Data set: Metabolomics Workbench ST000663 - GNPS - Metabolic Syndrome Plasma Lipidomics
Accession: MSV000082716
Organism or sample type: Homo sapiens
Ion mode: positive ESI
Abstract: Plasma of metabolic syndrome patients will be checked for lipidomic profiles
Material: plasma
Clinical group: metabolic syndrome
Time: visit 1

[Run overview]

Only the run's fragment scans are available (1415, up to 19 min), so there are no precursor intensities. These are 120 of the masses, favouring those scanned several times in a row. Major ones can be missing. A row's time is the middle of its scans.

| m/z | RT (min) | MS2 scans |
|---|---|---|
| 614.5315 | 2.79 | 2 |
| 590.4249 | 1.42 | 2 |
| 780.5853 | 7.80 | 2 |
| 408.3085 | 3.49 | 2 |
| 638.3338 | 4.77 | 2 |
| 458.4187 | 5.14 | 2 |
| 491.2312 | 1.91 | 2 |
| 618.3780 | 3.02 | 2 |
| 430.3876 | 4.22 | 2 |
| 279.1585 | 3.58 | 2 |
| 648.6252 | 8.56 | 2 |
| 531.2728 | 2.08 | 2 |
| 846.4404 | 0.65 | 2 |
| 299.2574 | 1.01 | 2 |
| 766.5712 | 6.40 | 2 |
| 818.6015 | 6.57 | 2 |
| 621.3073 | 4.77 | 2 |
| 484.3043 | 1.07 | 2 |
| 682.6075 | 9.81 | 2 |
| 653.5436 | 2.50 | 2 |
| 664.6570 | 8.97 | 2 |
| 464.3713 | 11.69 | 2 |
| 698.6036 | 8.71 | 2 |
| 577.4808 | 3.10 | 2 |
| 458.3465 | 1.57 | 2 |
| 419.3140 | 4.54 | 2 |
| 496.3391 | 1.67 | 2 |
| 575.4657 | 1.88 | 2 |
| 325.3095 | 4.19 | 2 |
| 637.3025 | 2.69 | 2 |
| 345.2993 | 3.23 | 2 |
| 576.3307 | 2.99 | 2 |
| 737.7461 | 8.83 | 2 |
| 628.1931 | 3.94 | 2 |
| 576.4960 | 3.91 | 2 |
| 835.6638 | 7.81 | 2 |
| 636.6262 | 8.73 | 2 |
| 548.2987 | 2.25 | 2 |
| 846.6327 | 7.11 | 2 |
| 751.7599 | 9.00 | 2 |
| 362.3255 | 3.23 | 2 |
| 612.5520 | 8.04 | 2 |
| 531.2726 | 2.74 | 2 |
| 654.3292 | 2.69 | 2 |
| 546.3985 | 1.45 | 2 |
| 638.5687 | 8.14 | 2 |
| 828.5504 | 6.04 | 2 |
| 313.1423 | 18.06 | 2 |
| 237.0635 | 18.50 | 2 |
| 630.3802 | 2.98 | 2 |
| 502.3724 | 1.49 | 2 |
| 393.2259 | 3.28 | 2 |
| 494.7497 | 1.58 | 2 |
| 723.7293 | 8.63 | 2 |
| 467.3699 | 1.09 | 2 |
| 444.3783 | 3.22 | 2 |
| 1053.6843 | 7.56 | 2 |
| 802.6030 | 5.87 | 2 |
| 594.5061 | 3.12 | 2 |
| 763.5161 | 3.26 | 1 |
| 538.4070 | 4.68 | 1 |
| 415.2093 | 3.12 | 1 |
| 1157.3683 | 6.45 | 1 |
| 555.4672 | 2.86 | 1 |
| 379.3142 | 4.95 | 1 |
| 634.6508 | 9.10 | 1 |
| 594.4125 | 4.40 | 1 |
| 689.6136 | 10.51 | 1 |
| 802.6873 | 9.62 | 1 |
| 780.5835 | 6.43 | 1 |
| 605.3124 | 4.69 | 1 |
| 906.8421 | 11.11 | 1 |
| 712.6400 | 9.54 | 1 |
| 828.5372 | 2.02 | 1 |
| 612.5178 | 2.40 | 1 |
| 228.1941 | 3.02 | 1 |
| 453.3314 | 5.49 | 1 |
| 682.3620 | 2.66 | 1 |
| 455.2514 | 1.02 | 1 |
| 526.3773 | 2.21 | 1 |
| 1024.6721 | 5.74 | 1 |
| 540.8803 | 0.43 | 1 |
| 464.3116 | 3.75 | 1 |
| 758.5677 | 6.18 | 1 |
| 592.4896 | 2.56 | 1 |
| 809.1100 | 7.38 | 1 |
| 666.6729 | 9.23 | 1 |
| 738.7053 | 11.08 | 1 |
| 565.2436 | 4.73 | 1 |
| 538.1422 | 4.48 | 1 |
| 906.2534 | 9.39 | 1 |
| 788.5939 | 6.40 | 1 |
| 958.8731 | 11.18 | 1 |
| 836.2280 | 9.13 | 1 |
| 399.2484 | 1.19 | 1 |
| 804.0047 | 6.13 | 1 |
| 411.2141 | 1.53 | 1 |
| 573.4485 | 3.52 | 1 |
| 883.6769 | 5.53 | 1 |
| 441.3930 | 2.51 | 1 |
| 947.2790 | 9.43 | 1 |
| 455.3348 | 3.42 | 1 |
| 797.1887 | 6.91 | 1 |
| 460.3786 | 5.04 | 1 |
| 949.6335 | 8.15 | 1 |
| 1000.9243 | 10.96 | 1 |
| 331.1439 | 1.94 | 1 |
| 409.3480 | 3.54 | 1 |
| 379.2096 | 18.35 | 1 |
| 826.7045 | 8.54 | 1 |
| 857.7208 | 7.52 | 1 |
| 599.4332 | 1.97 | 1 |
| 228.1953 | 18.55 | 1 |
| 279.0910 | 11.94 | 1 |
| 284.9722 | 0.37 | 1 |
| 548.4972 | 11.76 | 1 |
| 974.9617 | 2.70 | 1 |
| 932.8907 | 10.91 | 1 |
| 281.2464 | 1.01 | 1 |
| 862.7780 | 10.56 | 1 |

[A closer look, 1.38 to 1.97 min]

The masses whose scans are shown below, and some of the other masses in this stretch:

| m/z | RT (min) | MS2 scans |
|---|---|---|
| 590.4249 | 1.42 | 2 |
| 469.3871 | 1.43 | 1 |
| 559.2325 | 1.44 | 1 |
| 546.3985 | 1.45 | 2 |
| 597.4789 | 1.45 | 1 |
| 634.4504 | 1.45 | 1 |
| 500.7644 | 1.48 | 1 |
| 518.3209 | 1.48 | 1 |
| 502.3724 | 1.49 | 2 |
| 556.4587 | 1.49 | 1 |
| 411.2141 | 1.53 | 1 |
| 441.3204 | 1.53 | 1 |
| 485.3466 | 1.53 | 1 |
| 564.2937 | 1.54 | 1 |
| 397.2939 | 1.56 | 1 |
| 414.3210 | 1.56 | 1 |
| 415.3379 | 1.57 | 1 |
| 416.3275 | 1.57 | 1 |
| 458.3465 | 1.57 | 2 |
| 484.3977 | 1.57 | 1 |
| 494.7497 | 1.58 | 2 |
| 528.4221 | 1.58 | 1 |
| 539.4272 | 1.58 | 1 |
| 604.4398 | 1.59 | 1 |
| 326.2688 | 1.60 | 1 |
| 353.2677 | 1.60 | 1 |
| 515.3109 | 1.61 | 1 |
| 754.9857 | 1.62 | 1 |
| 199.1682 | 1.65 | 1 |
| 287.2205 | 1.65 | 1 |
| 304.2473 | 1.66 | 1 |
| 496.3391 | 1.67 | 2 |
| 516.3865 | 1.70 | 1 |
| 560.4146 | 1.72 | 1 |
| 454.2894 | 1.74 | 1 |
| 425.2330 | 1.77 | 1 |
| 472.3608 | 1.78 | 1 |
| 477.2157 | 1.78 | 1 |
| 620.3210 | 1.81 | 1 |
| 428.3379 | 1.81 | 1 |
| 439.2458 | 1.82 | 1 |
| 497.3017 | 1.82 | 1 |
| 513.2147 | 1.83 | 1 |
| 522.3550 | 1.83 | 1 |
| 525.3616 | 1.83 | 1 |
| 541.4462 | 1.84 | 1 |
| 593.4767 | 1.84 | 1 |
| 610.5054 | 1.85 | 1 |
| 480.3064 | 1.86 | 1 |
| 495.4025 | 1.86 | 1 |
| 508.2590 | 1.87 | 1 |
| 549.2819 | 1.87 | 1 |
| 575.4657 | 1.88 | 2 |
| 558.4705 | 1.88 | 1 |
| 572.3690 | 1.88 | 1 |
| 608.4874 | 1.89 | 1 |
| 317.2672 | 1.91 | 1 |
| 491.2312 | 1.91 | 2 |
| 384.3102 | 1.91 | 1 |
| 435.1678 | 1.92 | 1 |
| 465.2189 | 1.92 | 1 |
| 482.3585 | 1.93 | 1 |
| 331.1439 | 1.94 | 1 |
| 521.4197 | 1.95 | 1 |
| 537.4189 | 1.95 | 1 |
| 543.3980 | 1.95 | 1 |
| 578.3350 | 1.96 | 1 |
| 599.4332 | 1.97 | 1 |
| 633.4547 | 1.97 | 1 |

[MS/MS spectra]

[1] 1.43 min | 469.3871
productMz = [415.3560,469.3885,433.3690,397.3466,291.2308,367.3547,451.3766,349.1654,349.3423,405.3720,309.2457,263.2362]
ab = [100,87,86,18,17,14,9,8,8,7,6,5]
C28H53O5+; most likely C28H52O5 as [M+H]+. No structure assigned. (p = 0.87).
Peaks: 263.2362: C18H31O+; 367.3547: C24H47O2+; 397.3466: C28H45O+; 405.3720: C27H49O2+ (loss of CH2O2 + H2O); 415.3560: C28H47O2+ (loss of 3 H2O); 433.3690: C28H49O3+ (loss of 2 H2O); 451.3766: C28H51O4+ (loss of H2O); 469.3885: C28H53O5+ (precursor)

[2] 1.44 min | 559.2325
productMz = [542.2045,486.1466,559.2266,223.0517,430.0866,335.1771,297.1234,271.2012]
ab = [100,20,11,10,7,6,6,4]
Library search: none. Formula candidates: C34H31N4O4+ 0.11.

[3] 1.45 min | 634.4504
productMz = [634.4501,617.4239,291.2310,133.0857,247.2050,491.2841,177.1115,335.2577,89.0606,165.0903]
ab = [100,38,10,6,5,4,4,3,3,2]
Tentatively Nonoxynol-9, CCCCCCCCCc1ccc(OCCOCCOCCOCCOCCOCCOCCOCCOCCO)cc1 (C33H60O10, [M+NH4]+). (p = 0.64).
Peaks: 89.0606: C4H9O2+; 133.0857: C6H13O3+; 165.0903: C10H13O2+; 177.1115: C8H17O4+; 247.2050: C17H27O+; 291.2310: C19H31O2+; 335.2577: C21H35O3+; 491.2841: C24H43O10+; 617.4239: C33H61O10+ (loss of NH3); 634.4501: C33H64NO10+ (precursor)
Possible structures for C33H60O10 [M+NH4]+ (probability): Nonoxynol-9, CCCCCCCCCc1ccc(OCCOCCOCCOCCOCCOCCOCCOCCOCCO)cc1, p=64%; CCC(C)CCC(CC)c1ccc(OCCOCCOCCOCCOCCOCCOCCOCCOCCO)cc1, p=7%; CCC(C)CC(C)(CC)c1ccc(OCCOCCOCCOCCOCCOCCOCCOCCOCCO)cc1, p=6%; CCCCCCC(C)(C)c1ccc(OCCOCCOCCOCCOCCOCCOCCOCCOCCO)cc1, p=4%; not listed, p=19%

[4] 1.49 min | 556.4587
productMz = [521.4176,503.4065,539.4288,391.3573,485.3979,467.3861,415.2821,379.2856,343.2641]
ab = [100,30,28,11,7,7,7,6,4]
Tentative composition C32H62NO6+. (p = 0.59).
Peaks: 391.3573: C26H47O2+; 467.3861: C32H51O2+; 485.3979: C32H53O3+; 503.4065: C32H55O4+ (loss of 2 H2O + NH3); 521.4176: C32H57O5+ (loss of H2O + NH3); 539.4288: C32H59O6+ (loss of NH3)
Possible structures for C32H58O6 [M+NH4]+ (probability): 13,20-dioxodotriacontanedioic acid, O=C(O)CCCCCCCCCCCC(=O)CCCCCCC(=O)CCCCCCCCCCCC(=O)O, p=34%; not listed, p=66%

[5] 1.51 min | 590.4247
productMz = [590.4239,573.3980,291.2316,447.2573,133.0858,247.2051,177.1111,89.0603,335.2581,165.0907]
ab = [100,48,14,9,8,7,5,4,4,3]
C31H60NO9+; most likely C31H56O9 as [M+NH4]+. No structure assigned. (p = 0.95).
Peaks: 165.0907: C10H13O2+; 247.2051: C17H27O+; 291.2316: C19H31O2+; 447.2573: C22H39O9+; 573.3980: C31H57O9+ (loss of NH3); 590.4239: C31H60NO9+ (precursor)
Possible structures for C31H56O9 [M+NH4]+ (probability): CCCCCCCCCc1ccc(OCCOCCOCCOCCOCCOCCOCCOCCO)cc1, p=43%; CCCCCCC(C)(C)c1ccc(OCCOCCOCCOCCOCCOCCOCCOCCO)cc1, p=11%; CCCCC(CCCC)c1ccc(OCCOCCOCCOCCOCCOCCOCCOCCO)cc1, p=4%; CCC(C)CCC(CC)c1ccc(OCCOCCOCCOCCOCCOCCOCCOCCO)cc1, p=4%; not listed, p=38%

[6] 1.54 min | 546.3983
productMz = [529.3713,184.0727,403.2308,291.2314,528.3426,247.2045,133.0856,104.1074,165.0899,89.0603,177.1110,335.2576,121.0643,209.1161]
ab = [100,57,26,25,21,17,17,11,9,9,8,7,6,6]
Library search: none. Formula: undetermined. Small ions: 104.1074 C5H14NO+, 89.0603 C4H9O2+.

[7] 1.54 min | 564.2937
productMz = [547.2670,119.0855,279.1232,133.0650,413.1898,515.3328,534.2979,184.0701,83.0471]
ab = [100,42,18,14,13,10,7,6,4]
Tentative composition C33H42NO7+. (p = 0.57).
Peaks: 119.0855: C9H11+; 133.0650: C9H9O+; 279.1232: C15H19O5+; 547.2670: C33H39O7+ (loss of NH3)

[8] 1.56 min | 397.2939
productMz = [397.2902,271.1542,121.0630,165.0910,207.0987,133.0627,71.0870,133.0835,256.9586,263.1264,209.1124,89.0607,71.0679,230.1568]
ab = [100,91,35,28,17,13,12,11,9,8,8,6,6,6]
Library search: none. Formula: undetermined. Small ions: 89.0607 C4H9O2+.

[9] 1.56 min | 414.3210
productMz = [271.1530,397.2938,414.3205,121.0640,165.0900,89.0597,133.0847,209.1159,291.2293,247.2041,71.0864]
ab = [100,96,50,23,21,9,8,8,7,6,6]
C23H44NO5+; most likely C23H40O5 as [M+NH4]+. No structure assigned. (p = 0.99).
Peaks: 71.0864: C5H11+; 121.0640: C8H9O+; 165.0900: C10H13O2+; 209.1159: C12H17O3+; 271.1530: C14H23O5+; 397.2938: C23H41O5+ (loss of NH3); 414.3205: C23H44NO5+ (precursor)
Possible structures for C23H40O5 [M+NH4]+ (probability): CCCCCCC(C)(C)c1ccc(OCCOCCOCCOCCO)cc1, p=43%; nonoxynol 4, CCCCCCCCCc1ccc(OCCOCCOCCOCCO)cc1, p=14%; CCCCCC(C)(CC)c1ccc(OCCOCCOCCOCCO)cc1, p=3%; not listed, p=40%

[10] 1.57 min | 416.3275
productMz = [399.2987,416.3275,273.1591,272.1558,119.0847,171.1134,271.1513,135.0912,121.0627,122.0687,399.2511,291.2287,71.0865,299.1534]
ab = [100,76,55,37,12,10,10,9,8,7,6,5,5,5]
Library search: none. Formula: undetermined. Small ions: 135.0912 C8H11N2+, 71.0865 C5H11+.

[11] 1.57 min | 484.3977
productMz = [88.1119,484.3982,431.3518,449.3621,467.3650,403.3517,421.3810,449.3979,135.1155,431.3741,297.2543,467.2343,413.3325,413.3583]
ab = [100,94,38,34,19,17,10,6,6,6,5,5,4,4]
Tentative composition C28H54NO5+. This scan alone may not settle the call. (p = 0.77).
Peaks: 88.1119: C5H14N+; 135.1155: C10H15+; 431.3518: C28H47O3+ (loss of 2 H2O + NH3); 431.3741: C25H51O5+ (loss of C3H3N); 449.3621: C28H49O4+ (loss of H2O + NH3); 484.3982: C28H54NO5+ (precursor)

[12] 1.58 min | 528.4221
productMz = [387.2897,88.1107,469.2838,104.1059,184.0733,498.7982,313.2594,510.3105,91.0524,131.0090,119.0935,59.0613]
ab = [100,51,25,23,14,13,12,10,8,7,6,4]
Tentative composition C30H58NO6+. The call may need more than this one scan.

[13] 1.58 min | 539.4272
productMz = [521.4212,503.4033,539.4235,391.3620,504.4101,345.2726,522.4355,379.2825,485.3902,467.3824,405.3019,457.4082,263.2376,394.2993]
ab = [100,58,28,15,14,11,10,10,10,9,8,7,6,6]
Tentative composition C32H59O6+. This scan alone may not settle the call.

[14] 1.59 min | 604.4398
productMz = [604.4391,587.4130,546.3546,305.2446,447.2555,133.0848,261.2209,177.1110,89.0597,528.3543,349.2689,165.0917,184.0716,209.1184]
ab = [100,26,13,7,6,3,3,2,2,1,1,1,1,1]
Tentative composition C32H62NO9+. (p = 0.59).
Peaks: 165.0917: C10H13O2+; 209.1184: C12H17O3+; 261.2209: C18H29O+; 447.2555: C22H39O9+; 587.4130: C32H59O9+ (loss of NH3); 604.4391: C32H62NO9+ (precursor)
Possible structures for C32H58O9 [M+NH4]+ (probability): CCCCCCCCCCc1ccc(OCCOCCOCCOCCOCCOCCOCCOCCO)cc1 (in silico), p=17%; not listed, p=83%

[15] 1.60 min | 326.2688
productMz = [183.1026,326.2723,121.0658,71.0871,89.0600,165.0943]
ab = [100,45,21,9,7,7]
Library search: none. Formula candidates: C19H36NO3+ 0.53. The first would be C19H35NO3 as [M+H]+. Under C19H36NO3+: fragments: 183.1026 C10H15O3+, 121.0658 C8H9O+.

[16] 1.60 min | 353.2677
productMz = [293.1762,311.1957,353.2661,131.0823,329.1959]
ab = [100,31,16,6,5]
Tentative composition C21H37O4+. This ion alone may not settle the call. Much of the strong signal is not assigned to this ion.

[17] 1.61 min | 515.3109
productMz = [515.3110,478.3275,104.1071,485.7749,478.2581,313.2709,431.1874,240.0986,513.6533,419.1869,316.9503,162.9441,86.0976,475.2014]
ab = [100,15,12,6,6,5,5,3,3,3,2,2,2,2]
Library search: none. Formula: undetermined. Small ions: 104.1071 C5H14NO+. Commonly read as 104.1071 (choline), though other structures fit.

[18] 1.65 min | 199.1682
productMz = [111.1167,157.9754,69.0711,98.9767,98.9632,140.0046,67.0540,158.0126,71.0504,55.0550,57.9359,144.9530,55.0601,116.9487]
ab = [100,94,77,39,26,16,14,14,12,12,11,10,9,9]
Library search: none. Formula: undetermined. Small ions: 111.1167 C8H15+, 67.0540 C5H7+, 55.0550 C4H7+.

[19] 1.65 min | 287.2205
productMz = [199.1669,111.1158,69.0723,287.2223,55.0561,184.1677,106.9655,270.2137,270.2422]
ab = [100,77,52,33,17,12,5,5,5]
Ion formula C16H31O4+; adduct and structure open. This ion alone may not settle the call. Much of the strong signal is not assigned to this ion.

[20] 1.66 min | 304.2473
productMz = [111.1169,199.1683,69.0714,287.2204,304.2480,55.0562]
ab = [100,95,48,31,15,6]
Likely 2,2,4-Trimethyl-1,3-pentadienol diisobutyrate, CC(C)C(=O)OCC(C)(C)C(OC(=O)C(C)C)C(C)C (C16H30O4, [M+NH4]+). (p = 0.89).
Peaks: 111.1169: C8H15+; 199.1683: C12H23O2+; 287.2204: C16H31O4+ (loss of NH3); 304.2480: C16H34NO4+ (precursor)
Possible structures for C16H30O4 [M+NH4]+ (probability): 2,2,4-Trimethyl-1,3-pentadienol diisobutyrate, CC(C)C(=O)OCC(C)(C)C(OC(=O)C(C)C)C(C)C, p=89%; not listed, p=11%

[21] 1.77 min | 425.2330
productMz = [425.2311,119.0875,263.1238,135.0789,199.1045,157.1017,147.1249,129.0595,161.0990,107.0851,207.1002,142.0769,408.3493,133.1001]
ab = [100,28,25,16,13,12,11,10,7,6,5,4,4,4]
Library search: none. Formula: undetermined. Small ions: 157.1017 C12H13+, 147.1249 C5H15N4O+, 107.0851 C8H11+.

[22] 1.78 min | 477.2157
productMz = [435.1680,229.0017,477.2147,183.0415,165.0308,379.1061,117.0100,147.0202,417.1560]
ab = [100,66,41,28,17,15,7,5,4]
Tentative composition C22H39O7P2+. (p = 0.74).
Peaks: 147.0202: C5H8O3P+; 165.0308: C5H10O4P+; 229.0017: C5H11O6P2+; 379.1061: C15H25O7P2+ (loss of C7H14); 417.1560: C19H31O6P2+ (loss of C3H8O); 435.1680: C19H33O7P2+ (loss of C3H6); 477.2147: C22H39O7P2+ (precursor)

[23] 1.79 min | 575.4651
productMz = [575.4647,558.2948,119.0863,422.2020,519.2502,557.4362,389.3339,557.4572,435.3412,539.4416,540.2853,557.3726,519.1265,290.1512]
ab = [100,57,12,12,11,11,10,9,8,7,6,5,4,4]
Tentative composition C36H63O5+. This scan alone may not settle the call.

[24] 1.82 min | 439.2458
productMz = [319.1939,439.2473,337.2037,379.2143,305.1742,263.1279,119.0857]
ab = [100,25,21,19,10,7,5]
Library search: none. Formula candidates: C28H31N4O+ 0.33.

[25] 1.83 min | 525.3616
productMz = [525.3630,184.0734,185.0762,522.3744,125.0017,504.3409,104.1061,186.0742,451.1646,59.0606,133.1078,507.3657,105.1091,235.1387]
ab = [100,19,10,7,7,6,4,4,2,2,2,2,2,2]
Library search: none. Formula: undetermined. Small ions: 104.1061 C5H14NO+, 59.0606 C2H7N2+. Commonly read as 104.1061 (choline), though other structures fit.

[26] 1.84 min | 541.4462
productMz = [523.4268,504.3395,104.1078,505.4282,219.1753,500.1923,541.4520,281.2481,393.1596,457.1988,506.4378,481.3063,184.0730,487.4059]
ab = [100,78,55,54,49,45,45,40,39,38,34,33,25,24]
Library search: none. Formula: undetermined. Precursor loses 2 H2O to 505.4282. Small ions: 104.1078 C5H14NO+. Commonly read as 104.1078 (choline), though other structures fit.

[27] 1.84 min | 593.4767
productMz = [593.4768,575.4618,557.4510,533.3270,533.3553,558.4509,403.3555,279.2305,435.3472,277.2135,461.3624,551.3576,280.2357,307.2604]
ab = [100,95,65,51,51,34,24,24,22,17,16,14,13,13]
Ion formula C36H65O6+; adduct and structure open. This scan alone may not settle the call.

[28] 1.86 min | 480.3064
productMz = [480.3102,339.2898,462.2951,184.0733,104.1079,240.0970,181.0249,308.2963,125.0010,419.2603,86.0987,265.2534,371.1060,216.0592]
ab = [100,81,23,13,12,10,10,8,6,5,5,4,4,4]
Ion formula C23H47NO7P+; adduct and structure open. (p = 1.00).
Peaks: 104.1079: C5H14NO+; 181.0249: C5H10O5P+; 184.0733: C5H15NO4P+; 265.2534: C18H33O+; 308.2963: C20H38NO+; 339.2898: C21H39O3+; 462.2951: C23H45NO6P+ (loss of H2O); 480.3102: C23H47NO7P+ (precursor)

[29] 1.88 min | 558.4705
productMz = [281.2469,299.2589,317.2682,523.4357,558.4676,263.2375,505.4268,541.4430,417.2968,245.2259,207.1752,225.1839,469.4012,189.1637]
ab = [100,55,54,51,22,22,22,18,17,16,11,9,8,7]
Tentative composition C32H64NO6+. (p = 0.89).
Peaks: 189.1637: C14H21+; 207.1752: C14H23O+; 225.1839: C14H25O2+; 245.2259: C18H29+; 263.2375: C18H31O+; 281.2469: C18H33O2+; 299.2589: C18H35O3+; 317.2682: C18H37O4+; 469.4012: C32H53O2+; 505.4268: C32H57O4+ (loss of 2 H2O + NH3); 523.4357: C32H59O5+ (loss of H2O + NH3); 541.4430: C32H61O6+ (loss of NH3); 558.4676: C32H64NO6+ (precursor)

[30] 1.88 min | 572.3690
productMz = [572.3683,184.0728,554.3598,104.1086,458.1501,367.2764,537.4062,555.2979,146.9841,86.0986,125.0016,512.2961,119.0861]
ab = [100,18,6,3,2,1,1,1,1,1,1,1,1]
Lipid LPC 22:4 (C30H54NO7P, [M+H]+); chains and positions are not fixed. (p = 0.95).
Peaks: 119.0861: C9H11+; 146.9841: C4H4O4P+; 184.0728: C5H15NO4P+; 554.3598: C30H53NO6P+ (loss of H2O); 572.3683: C30H55NO7P+ (precursor)

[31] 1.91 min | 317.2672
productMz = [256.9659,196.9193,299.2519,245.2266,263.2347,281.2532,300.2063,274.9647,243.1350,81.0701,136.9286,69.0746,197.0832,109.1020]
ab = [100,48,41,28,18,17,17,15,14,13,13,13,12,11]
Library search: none. Formula: undetermined. Small ions: 109.1020 C8H13+, 81.0701 C6H9+.

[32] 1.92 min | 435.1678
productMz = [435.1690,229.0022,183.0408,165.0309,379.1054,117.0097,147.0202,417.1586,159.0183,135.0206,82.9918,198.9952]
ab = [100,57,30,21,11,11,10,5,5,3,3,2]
C19H33O7P2+; most likely C19H32O7P2 as [M+H]+. No structure assigned. (p = 0.95). Likely class: Benzene and substituted derivatives.
Peaks: 135.0206: C4H8O3P+; 147.0202: C5H8O3P+; 165.0309: C5H10O4P+; 229.0022: C5H11O6P2+; 379.1054: C15H25O7P2+ (loss of C4H8); 417.1586: C19H31O6P2+ (loss of H2O); 435.1690: C19H33O7P2+ (precursor)
Possible structures for C19H32O7P2 [M+H]+ (probability): CC(C)(C)c1ccc(OP2OCC(CO)(COP(O)O)CO2)c(C(C)(C)C)c1 (in silico), p=20%; not listed, p=80%

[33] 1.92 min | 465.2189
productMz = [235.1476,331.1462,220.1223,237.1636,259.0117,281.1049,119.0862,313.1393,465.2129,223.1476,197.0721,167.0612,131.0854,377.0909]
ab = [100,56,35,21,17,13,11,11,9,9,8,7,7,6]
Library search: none. Formula: undetermined. Small ions: 131.0854 C10H11+, 119.0862 C9H11+.

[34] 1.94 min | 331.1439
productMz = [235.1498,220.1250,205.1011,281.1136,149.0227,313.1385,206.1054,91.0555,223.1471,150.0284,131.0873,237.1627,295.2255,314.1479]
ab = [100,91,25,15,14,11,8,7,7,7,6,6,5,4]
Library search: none. Formula candidates: C18H20FN2O3+ 0.13.

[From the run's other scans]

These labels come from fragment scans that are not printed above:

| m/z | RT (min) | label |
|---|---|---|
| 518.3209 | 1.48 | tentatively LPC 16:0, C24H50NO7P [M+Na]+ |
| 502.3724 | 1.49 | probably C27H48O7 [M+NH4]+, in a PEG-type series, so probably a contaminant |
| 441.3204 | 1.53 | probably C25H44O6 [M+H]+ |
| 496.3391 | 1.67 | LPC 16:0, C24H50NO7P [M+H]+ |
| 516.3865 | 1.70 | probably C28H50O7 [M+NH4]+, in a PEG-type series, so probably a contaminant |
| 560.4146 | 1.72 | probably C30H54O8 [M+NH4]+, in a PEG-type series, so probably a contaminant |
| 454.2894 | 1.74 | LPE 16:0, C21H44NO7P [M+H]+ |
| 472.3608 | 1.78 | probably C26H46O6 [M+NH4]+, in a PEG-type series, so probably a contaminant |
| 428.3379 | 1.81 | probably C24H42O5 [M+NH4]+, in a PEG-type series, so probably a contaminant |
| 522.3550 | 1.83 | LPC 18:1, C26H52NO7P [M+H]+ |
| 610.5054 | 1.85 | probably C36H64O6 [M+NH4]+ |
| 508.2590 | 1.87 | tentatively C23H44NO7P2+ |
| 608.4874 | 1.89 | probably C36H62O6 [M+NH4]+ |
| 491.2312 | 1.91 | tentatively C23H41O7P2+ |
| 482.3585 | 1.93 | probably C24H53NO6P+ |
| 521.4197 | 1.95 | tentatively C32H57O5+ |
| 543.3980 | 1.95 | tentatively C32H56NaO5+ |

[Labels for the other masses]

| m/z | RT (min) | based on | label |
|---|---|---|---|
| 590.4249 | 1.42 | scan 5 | probably C31H56O9 [M+NH4]+, in a PEG-type series, so probably a contaminant |
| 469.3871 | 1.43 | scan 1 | probably C28H52O5 [M+H]+ |
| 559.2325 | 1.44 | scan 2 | no label |
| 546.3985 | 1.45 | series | probably a PEG-type polymer or detergent, in a series with steps of C2H4O |
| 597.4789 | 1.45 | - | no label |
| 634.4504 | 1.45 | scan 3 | tentatively Nonoxynol-9, C33H60O10 [M+NH4]+, usually a lab contaminant |
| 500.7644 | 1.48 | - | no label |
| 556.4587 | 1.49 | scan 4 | tentatively C32H62NO6+ |
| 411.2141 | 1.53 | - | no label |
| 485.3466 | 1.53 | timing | probably [M+H]+ of the molecule that gives 502.3724 (C27H48O7), in a PEG-type series, so probably a contaminant |
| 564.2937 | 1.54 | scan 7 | tentatively C33H42NO7+ |
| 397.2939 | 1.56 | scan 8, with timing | probably [M+H]+ of the molecule that gives 414.3210 (C23H40O5), in a PEG-type series, so probably a contaminant |
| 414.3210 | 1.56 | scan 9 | probably C23H40O5 [M+NH4]+, in a PEG-type series, so probably a contaminant |
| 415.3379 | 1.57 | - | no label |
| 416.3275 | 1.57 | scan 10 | no label |
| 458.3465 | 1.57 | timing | probably [M+NH4]+ of the molecule that gives 441.3204 (C25H44O6) |
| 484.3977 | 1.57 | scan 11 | tentatively C28H54NO5+ |
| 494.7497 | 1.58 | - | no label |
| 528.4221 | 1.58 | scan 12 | tentatively C30H58NO6+ |
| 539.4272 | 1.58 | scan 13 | tentatively C32H59O6+ |
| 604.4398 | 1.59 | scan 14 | tentatively C32H62NO9+, in a PEG-type series, so probably a contaminant |
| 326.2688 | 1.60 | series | probably a PEG-type polymer or detergent, in a series with steps of C2H4O |
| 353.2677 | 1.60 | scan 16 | tentatively C21H37O4+ (the spectrum may be mixed) |
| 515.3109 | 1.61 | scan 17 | no label |
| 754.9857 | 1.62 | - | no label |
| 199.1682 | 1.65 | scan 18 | no label |
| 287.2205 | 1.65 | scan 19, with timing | probably [M+H]+ of the molecule that gives 304.2473 (C16H30O4), usually a lab contaminant |
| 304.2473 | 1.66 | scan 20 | likely 2,2,4-Trimethyl-1,3-pentadienol diisobutyrate, C16H30O4 [M+NH4]+, usually a lab contaminant |
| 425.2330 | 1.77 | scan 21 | no label |
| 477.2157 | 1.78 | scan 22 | tentatively C22H39O7P2+ |
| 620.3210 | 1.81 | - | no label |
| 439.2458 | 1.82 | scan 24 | no label |
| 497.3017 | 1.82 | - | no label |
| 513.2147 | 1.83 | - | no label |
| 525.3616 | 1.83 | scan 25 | no label |
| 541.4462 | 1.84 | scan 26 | no label |
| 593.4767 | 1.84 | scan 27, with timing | probably [M+H]+ of the molecule that gives 610.5054 (C36H64O6) |
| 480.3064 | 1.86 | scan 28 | C23H47NO7P+ |
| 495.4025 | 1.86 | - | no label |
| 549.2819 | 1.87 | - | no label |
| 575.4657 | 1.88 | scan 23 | tentatively C36H63O5+ |
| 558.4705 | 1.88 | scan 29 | tentatively C32H64NO6+ |
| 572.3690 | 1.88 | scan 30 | LPC 22:4, C30H54NO7P [M+H]+ |
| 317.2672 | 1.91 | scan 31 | no label |
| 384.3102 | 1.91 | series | probably a PEG-type polymer or detergent, in a series with steps of C2H4O |
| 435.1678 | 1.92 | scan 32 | probably C19H32O7P2 [M+H]+ |
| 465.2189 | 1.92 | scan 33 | no label |
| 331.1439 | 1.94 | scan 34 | no label |
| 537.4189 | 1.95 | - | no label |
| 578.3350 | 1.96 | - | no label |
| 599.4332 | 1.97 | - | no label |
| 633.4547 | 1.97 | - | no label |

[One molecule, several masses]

- At 1.49 min, 2 masses probably come from one molecule, C27H48O7, in a PEG-type series, so probably a contaminant: 502.3724 [M+NH4]+ and 485.3466 [M+H]+.
- At 1.53 min, 2 masses probably come from one molecule, C25H44O6: 441.3204 [M+H]+ and 458.3465 [M+NH4]+.
- At 1.56 min, 2 masses probably come from one molecule, C23H40O5, in a PEG-type series, so probably a contaminant: 414.3210 [M+NH4]+ and 397.2939 [M+H]+.
- At 1.66 min, 2 masses probably come from one molecule, likely 2,2,4-Trimethyl-1,3-pentadienol diisobutyrate (C16H30O4), usually a lab contaminant: 304.2473 [M+NH4]+ and 287.2205 [M+H]+.
- At 1.85 min, 2 masses probably come from one molecule, C36H64O6: 610.5054 [M+NH4]+ and 593.4767 [M+H]+.